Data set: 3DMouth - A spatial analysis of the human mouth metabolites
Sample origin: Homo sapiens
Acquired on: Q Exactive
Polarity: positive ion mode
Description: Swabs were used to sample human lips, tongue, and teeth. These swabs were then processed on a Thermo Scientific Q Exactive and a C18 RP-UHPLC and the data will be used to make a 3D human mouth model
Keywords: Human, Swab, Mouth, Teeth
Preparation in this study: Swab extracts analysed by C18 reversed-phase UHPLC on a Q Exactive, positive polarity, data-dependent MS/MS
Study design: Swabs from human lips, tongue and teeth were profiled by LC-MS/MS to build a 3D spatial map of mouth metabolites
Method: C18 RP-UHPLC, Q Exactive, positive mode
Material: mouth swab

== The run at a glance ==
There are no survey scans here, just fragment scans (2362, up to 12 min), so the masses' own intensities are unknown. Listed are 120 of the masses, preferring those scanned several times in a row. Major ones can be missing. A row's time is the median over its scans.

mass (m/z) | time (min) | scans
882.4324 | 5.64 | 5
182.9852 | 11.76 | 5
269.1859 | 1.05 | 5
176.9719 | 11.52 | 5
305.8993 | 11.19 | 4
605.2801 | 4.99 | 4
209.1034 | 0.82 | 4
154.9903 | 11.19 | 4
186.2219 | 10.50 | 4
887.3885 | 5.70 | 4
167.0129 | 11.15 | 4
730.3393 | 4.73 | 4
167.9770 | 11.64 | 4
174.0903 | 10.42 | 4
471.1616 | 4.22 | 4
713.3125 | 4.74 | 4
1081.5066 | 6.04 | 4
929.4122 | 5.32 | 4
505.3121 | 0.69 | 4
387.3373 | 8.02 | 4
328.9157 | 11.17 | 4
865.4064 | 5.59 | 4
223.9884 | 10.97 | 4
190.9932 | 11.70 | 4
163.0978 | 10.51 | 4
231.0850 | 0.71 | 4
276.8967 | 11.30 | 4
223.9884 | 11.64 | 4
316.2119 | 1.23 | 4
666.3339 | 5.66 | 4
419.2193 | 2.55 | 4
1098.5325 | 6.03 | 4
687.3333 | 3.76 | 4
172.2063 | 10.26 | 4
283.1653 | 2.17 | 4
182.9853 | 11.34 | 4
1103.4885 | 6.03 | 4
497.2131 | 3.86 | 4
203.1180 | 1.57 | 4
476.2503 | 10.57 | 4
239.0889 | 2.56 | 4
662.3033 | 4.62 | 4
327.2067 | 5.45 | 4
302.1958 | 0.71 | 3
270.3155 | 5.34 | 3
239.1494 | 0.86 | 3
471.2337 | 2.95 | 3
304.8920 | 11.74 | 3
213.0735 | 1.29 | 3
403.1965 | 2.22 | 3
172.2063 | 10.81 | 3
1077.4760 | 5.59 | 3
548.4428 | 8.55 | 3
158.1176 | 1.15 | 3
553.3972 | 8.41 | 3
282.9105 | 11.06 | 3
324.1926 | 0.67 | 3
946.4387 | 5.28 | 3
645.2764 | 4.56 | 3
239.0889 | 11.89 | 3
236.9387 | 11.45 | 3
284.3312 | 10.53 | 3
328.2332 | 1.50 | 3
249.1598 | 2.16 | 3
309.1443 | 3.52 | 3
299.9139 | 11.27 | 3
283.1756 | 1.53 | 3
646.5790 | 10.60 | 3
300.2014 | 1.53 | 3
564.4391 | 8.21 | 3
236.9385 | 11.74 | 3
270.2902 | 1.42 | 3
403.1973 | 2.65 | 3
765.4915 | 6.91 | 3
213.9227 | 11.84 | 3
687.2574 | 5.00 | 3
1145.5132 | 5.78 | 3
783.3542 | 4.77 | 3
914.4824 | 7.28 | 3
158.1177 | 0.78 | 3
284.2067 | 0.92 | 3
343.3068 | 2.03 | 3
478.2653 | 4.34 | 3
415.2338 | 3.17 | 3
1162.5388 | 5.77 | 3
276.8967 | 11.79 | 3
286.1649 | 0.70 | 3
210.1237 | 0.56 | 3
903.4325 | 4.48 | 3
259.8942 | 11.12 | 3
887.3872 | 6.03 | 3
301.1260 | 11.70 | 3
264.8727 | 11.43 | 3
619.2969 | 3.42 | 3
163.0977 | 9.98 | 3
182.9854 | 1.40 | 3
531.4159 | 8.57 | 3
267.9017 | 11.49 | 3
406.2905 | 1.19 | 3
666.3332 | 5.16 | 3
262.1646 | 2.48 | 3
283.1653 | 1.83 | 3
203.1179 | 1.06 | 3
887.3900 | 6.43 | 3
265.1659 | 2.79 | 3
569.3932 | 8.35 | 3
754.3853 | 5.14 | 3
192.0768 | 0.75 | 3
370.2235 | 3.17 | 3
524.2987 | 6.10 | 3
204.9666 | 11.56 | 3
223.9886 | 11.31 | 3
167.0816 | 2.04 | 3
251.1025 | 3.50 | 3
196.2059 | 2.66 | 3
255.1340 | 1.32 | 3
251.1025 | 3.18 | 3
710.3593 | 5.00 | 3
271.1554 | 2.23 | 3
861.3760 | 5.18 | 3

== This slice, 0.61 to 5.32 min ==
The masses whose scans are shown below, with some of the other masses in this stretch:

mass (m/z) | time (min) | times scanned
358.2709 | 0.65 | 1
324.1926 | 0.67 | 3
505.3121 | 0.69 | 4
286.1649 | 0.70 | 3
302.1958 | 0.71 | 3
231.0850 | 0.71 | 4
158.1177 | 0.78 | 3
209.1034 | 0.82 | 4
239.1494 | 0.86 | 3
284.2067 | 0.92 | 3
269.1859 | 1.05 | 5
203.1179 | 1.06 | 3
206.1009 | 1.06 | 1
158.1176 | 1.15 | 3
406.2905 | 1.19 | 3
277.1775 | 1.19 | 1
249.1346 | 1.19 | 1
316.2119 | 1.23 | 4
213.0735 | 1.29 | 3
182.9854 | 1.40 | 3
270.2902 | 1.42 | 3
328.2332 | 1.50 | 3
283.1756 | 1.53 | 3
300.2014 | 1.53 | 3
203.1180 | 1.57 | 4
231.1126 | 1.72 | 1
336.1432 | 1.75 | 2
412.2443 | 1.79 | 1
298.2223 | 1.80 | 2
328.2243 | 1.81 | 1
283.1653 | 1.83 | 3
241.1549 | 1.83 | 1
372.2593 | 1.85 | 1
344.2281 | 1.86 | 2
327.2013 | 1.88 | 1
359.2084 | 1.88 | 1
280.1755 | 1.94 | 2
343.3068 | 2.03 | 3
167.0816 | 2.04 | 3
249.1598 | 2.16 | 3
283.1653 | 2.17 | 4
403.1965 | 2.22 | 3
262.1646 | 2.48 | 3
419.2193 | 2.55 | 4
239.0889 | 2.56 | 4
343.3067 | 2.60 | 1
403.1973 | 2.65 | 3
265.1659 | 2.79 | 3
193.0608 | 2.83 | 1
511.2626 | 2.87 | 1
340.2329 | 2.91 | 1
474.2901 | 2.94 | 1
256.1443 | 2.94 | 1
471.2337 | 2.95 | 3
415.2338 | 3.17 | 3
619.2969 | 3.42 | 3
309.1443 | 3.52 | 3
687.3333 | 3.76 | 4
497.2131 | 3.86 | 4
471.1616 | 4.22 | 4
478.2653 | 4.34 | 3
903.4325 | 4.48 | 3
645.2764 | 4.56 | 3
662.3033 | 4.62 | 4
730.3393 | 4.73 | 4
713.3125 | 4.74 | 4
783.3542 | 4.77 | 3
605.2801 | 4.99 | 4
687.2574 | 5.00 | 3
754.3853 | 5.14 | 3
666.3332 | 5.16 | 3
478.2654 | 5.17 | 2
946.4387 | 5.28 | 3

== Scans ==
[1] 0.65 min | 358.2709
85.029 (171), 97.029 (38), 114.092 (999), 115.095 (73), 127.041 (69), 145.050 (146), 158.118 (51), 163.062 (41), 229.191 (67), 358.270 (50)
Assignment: Candidate ion formulas, none certain: C18H36N3O4+ 0.59. Top candidate: [M+H]+ of C18H35N3O4. Assuming C18H36N3O4+: peaks explained: 229.191 C12H25N2O2+, 158.118 C8H16NO2+, 145.050 C6H9O4+, 127.041 C6H7O3+, 114.092 C6H12NO+, 85.029 C4H5O2+.

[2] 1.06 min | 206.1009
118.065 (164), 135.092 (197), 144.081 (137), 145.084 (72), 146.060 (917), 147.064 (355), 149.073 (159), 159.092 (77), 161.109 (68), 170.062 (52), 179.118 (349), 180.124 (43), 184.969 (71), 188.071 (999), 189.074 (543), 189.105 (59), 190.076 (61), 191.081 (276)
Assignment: Likely formula C11H12N2O2 ([M+H]+, ion C11H13N2O2+). The selected precursor is its M+1 isotope peak. Confidence 0.84.

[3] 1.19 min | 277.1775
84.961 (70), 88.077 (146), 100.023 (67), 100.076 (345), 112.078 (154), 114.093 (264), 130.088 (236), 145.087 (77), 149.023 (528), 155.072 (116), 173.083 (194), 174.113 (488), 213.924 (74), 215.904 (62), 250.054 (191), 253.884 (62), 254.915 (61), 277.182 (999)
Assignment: By mass alone: 88.077 C4H10NO+.

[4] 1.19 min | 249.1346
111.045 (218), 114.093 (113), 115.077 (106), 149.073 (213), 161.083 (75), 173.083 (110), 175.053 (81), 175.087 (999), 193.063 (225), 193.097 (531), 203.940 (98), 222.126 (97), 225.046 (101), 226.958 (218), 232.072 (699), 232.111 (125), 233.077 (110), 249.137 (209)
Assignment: Tentative composition C11H21O6+. This scan alone may not settle the call. Much of the strong signal is not assigned to this ion.

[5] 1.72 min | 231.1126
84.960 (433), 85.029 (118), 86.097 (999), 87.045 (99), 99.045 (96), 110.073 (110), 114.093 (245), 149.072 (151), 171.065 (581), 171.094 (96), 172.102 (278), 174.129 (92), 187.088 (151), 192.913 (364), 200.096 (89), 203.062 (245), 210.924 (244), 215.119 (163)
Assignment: By mass alone: 87.045 C4H7O2+, 86.097 C5H12N+, 85.029 C4H5O2+. Commonly read as 86.097 (leucine or isoleucine immonium), though other structures fit.

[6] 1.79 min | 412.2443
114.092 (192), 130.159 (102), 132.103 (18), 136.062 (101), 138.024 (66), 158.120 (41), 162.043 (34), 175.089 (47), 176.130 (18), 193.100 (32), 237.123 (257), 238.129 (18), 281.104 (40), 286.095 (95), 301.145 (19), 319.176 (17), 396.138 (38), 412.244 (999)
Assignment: Candidate ion formulas, none certain: C18H39NO7P+ 0.16. By mass alone: 158.120 C8H16NO2+, 130.159 C8H20N+.

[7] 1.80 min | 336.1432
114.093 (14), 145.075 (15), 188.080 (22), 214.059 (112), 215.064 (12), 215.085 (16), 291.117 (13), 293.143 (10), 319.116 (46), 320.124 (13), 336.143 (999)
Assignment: Assigned ions: 319.116 C16H16N4NaO2+, 214.059 C9H9N3NaO2+. Likely formula C16H19N5O2 ([M+Na]+, ion C16H19N5NaO2+). Confidence 0.88.

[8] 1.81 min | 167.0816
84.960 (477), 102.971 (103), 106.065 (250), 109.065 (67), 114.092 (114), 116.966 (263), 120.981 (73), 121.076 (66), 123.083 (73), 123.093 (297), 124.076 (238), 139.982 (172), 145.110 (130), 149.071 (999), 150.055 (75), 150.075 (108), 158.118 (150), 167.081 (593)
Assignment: Fragment formulas: 150.055 C8H8NO2+, 149.071 C8H9N2O+, 124.076 C7H10NO+, 123.093 C7H11N2+, 109.065 C7H9O+, 106.065 C7H8N+. Likely formula C8H10N2O2 ([M+H]+, ion C8H11N2O2+). Confidence 0.92.

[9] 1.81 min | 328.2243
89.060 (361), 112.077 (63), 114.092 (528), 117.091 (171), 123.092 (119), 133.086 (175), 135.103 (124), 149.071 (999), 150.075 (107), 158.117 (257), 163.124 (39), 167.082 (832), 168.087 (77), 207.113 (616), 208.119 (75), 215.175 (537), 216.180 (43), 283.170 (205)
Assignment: Tentative composition C21H30NO2+. This ion alone may not settle the call. Much of the strong signal is not assigned to this ion.

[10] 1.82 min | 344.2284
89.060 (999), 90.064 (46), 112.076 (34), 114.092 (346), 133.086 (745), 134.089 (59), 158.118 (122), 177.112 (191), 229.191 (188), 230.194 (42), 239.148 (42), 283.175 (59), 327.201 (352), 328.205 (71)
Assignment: The ion is C14H34NO8+. Confidence 1.00.

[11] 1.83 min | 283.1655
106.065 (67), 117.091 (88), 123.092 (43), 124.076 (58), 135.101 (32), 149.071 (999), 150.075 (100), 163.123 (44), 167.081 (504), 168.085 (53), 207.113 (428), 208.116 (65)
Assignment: Likely formula C14H22N2O4 ([M+H]+, ion C14H23N2O4+). Confidence 0.99. Class: Benzene and substituted derivatives.

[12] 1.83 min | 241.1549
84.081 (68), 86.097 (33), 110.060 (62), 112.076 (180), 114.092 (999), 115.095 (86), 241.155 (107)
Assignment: Peaks explained: 114.092 C6H12NO+, 112.076 C6H10NO+, 110.060 C6H8NO+, 84.081 C5H10N+. Likely formula C12H20N2O3 ([M+H]+, ion C12H21N2O3+). Confidence 0.86.

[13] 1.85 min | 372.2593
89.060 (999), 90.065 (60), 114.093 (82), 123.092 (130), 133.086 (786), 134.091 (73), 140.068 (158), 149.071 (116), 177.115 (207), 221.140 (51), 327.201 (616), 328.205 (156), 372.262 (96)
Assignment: Fragments: 133.086 C6H13O3+, 89.060 C4H9O2+. Tentative composition C16H38NO8+. Confidence 0.87.

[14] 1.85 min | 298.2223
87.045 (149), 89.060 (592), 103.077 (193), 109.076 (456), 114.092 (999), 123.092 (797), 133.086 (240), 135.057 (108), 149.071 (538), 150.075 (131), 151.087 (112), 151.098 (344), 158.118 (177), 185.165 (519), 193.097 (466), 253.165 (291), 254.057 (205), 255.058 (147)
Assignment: Tentative composition C13H32NO6+. This scan alone may not settle the call. Much of the strong signal is not assigned to this ion.

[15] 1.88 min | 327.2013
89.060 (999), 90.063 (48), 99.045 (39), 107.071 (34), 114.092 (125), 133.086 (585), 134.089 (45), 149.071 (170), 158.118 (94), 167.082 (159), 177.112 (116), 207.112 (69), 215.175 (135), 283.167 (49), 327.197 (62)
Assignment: Peaks explained: 177.112 C8H17O4+, 133.086 C6H13O3+, 89.060 C4H9O2+. heptaethylene glycol, OCCOCCOCCOCCOCCOCCOCCO; C14H30O8, [M+H]+. No standard was run. Confidence 0.95. Class: Organooxygen compounds.
Structure candidates for C14H30O8 [M+H]+, most likely first: heptaethylene glycol, OCCOCCOCCOCCOCCOCCOCCO, p=0.95; something else, p=0.05

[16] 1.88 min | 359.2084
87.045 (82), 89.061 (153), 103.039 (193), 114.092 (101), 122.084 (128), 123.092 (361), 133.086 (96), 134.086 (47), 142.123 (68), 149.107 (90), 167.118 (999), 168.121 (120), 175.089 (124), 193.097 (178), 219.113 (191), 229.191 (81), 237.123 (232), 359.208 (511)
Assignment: Candidate ion formulas, none certain: C19H27N4O3+ 0.20. By mass alone: 89.061 C4H9O2+, 87.045 C4H7O2+. Commonly read as 89.061 (polyethylene glycol unit), though other structures fit.

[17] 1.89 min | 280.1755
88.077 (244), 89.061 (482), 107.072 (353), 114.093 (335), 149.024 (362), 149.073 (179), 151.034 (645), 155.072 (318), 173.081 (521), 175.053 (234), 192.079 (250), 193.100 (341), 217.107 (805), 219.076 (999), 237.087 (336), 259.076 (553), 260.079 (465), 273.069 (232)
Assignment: Tentative composition C12H26NO6+. This scan alone may not settle the call. Much of the strong signal is not assigned to this ion.

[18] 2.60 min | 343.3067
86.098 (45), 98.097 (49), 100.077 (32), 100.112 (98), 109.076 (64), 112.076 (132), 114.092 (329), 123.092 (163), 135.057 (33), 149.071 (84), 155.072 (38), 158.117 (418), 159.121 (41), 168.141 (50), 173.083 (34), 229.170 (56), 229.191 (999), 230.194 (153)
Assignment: Candidate ion formulas, none certain: C18H39N4O2+ 0.11. By mass alone: 100.112 C6H14N+.

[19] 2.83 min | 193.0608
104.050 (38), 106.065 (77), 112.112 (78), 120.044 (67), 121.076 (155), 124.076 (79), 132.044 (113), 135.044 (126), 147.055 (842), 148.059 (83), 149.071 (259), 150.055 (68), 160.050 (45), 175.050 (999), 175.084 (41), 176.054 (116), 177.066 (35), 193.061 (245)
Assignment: Fragment formulas: 175.050 C9H7N2O2+, 147.055 C8H7N2O+. Likely formula C9H8N2O3 ([M+H]+, ion C9H9N2O3+). Confidence 0.97.

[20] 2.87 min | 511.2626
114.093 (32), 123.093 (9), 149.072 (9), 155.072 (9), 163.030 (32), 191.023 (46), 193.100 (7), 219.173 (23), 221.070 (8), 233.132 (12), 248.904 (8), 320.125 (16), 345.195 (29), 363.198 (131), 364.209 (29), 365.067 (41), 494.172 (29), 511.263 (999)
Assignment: Likely formula C23H40N2O9 ([M+Na]+, ion C23H40N2NaO9+). This ion alone may not settle the call. Confidence 0.78.

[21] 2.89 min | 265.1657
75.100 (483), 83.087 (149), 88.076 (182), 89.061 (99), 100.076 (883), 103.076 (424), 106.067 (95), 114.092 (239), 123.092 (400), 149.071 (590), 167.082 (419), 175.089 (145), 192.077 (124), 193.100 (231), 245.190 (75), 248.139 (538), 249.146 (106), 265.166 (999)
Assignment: Likely formula C13H20N4O2 ([M+H]+, ion C13H21N4O2+). Confidence 0.85.

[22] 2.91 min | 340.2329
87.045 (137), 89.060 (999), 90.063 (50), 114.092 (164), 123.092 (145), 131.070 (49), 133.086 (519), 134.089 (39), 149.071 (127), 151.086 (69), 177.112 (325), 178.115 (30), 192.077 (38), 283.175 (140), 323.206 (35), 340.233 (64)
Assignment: Assigned ions: 283.175 C12H27O7+, 177.112 C8H17O4+, 133.086 C6H13O3+, 89.060 C4H9O2+. Likely formula C15H30O7 ([M+NH4]+, ion C15H34NO7+). Confidence 0.95.
Structure candidates for C15H30O7 [M+NH4]+, most likely first: C=C(C)OCCOCCOCCOCCOCCOCCO, p=0.17; CC=COCCOCCOCCOCCOCCOCCO, p=0.09; CC1(C)OCCOCCOCCOCCOCCOCCO1 (in silico), p=0.05; something else, p=0.69

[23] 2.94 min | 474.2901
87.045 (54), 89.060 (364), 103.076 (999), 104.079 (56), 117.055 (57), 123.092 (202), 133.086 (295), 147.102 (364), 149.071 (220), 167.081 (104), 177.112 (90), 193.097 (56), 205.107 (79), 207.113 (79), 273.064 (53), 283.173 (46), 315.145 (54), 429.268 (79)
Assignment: Assigned product ions: 147.102 C7H15O3+, 133.086 C6H13O3+, 103.076 C5H11O2+, 89.060 C4H9O2+. Likely formula C20H40O11 ([M+NH4]+, ion C20H44NO11+). Confidence 0.91.
Structure candidates for C20H40O11 [M+NH4]+, most likely first: COCCOCCOCCOCCOCCOCCOCCOCCOCCOC=O, p=0.38; COCCOCCOCCOCCOCCOCCOCCOCCOCCC(=O)O, p=0.30; something else, p=0.32

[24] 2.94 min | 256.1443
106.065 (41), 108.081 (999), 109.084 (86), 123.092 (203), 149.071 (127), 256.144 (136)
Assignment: Likely formula C15H17N3O ([M+H]+, ion C15H18N3O+). Confidence 0.99.

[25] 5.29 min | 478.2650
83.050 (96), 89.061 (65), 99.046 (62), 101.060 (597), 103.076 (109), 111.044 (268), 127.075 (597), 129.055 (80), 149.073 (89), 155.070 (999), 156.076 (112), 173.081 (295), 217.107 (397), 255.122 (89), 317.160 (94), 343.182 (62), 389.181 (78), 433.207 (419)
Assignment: Candidate ion formulas, none certain: C22H40NO10+ 0.43. Precursor loses C2H7N to 433.207. By mass alone: 89.061 C4H9O2+.

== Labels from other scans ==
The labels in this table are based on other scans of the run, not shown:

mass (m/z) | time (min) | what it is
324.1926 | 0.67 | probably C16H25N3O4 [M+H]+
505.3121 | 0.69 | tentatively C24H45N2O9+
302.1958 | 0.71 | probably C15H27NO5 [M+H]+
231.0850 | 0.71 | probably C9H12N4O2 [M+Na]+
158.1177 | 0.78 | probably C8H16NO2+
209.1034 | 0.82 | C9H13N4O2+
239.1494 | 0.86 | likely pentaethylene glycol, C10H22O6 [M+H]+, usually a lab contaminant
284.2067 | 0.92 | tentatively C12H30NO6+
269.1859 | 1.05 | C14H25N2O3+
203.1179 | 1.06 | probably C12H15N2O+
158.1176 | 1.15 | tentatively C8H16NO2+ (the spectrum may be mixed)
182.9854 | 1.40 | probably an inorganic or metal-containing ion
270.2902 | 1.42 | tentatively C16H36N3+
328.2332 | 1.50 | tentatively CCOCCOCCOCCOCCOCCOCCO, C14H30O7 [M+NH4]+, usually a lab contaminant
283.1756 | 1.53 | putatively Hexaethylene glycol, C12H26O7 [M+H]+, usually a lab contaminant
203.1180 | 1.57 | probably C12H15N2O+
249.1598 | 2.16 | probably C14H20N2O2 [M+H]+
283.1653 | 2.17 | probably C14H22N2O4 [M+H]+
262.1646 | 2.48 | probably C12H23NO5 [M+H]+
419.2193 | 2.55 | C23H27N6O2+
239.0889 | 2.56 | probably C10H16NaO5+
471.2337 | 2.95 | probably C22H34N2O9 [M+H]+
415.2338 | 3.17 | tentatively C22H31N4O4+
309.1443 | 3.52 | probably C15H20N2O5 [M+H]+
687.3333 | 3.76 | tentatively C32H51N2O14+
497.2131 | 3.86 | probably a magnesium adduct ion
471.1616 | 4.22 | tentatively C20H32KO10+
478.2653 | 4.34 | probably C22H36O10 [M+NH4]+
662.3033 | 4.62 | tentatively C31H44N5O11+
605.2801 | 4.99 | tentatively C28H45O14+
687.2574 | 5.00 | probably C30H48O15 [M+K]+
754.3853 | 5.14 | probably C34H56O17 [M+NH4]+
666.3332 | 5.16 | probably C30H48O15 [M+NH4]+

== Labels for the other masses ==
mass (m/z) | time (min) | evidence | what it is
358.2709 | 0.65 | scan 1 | unlabelled
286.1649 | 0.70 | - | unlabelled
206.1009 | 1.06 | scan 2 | perhaps an isotope peak of C11H13N2O2+
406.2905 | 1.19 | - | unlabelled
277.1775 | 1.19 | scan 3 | unlabelled
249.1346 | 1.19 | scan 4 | tentatively C11H21O6+ (the spectrum may be mixed)
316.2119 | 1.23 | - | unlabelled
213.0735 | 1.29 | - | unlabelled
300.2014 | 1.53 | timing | probably [M+NH4]+ of the molecule that gives 283.1756 (putatively Hexaethylene glycol), usually a lab contaminant
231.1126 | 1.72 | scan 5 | unlabelled
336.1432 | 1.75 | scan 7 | probably C16H19N5O2 [M+Na]+
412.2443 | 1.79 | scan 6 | unlabelled
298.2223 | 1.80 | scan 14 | tentatively C13H32NO6+ (the spectrum may be mixed), in a PEG-type series, so probably a contaminant
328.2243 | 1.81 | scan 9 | tentatively C21H30NO2+ (the spectrum may be mixed)
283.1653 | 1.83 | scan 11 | probably C14H22N2O4 [M+H]+
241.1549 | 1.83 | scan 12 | probably C12H20N2O3 [M+H]+
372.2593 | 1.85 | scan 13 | tentatively C16H38NO8+
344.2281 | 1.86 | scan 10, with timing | probably [M+NH4]+ of the molecule that gives 327.2013 (heptaethylene glycol), usually a lab contaminant
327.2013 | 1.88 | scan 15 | heptaethylene glycol, C14H30O8 [M+H]+, usually a lab contaminant
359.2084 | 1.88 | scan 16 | unlabelled
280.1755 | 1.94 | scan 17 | tentatively C12H26NO6+ (the spectrum may be mixed)
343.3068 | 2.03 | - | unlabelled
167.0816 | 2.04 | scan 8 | probably C8H10N2O2 [M+H]+
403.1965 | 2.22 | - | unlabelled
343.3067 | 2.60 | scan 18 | unlabelled
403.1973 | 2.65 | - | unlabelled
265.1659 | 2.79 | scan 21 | probably C13H20N4O2 [M+H]+
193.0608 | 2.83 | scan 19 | probably C9H8N2O3 [M+H]+
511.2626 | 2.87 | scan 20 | probably C23H40N2O9 [M+Na]+
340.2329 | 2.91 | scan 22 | probably C15H30O7 [M+NH4]+
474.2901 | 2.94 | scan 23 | probably C20H40O11 [M+NH4]+
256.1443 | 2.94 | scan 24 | probably C15H17N3O [M+H]+
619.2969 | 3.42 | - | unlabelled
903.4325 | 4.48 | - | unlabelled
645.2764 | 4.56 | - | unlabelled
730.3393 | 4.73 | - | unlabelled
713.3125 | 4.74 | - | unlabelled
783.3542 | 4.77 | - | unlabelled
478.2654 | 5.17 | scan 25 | unlabelled
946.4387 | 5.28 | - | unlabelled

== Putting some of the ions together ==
- At 1.53 min, 2 masses probably come from one molecule, putatively Hexaethylene glycol (C12H26O7), usually a lab contaminant: 283.1756 [M+H]+ and 300.2014 [M+NH4]+.
- At 1.88 min, 2 masses probably come from one molecule, heptaethylene glycol (C14H30O8), usually a lab contaminant: 327.2013 [M+H]+ and 344.2281 [M+NH4]+.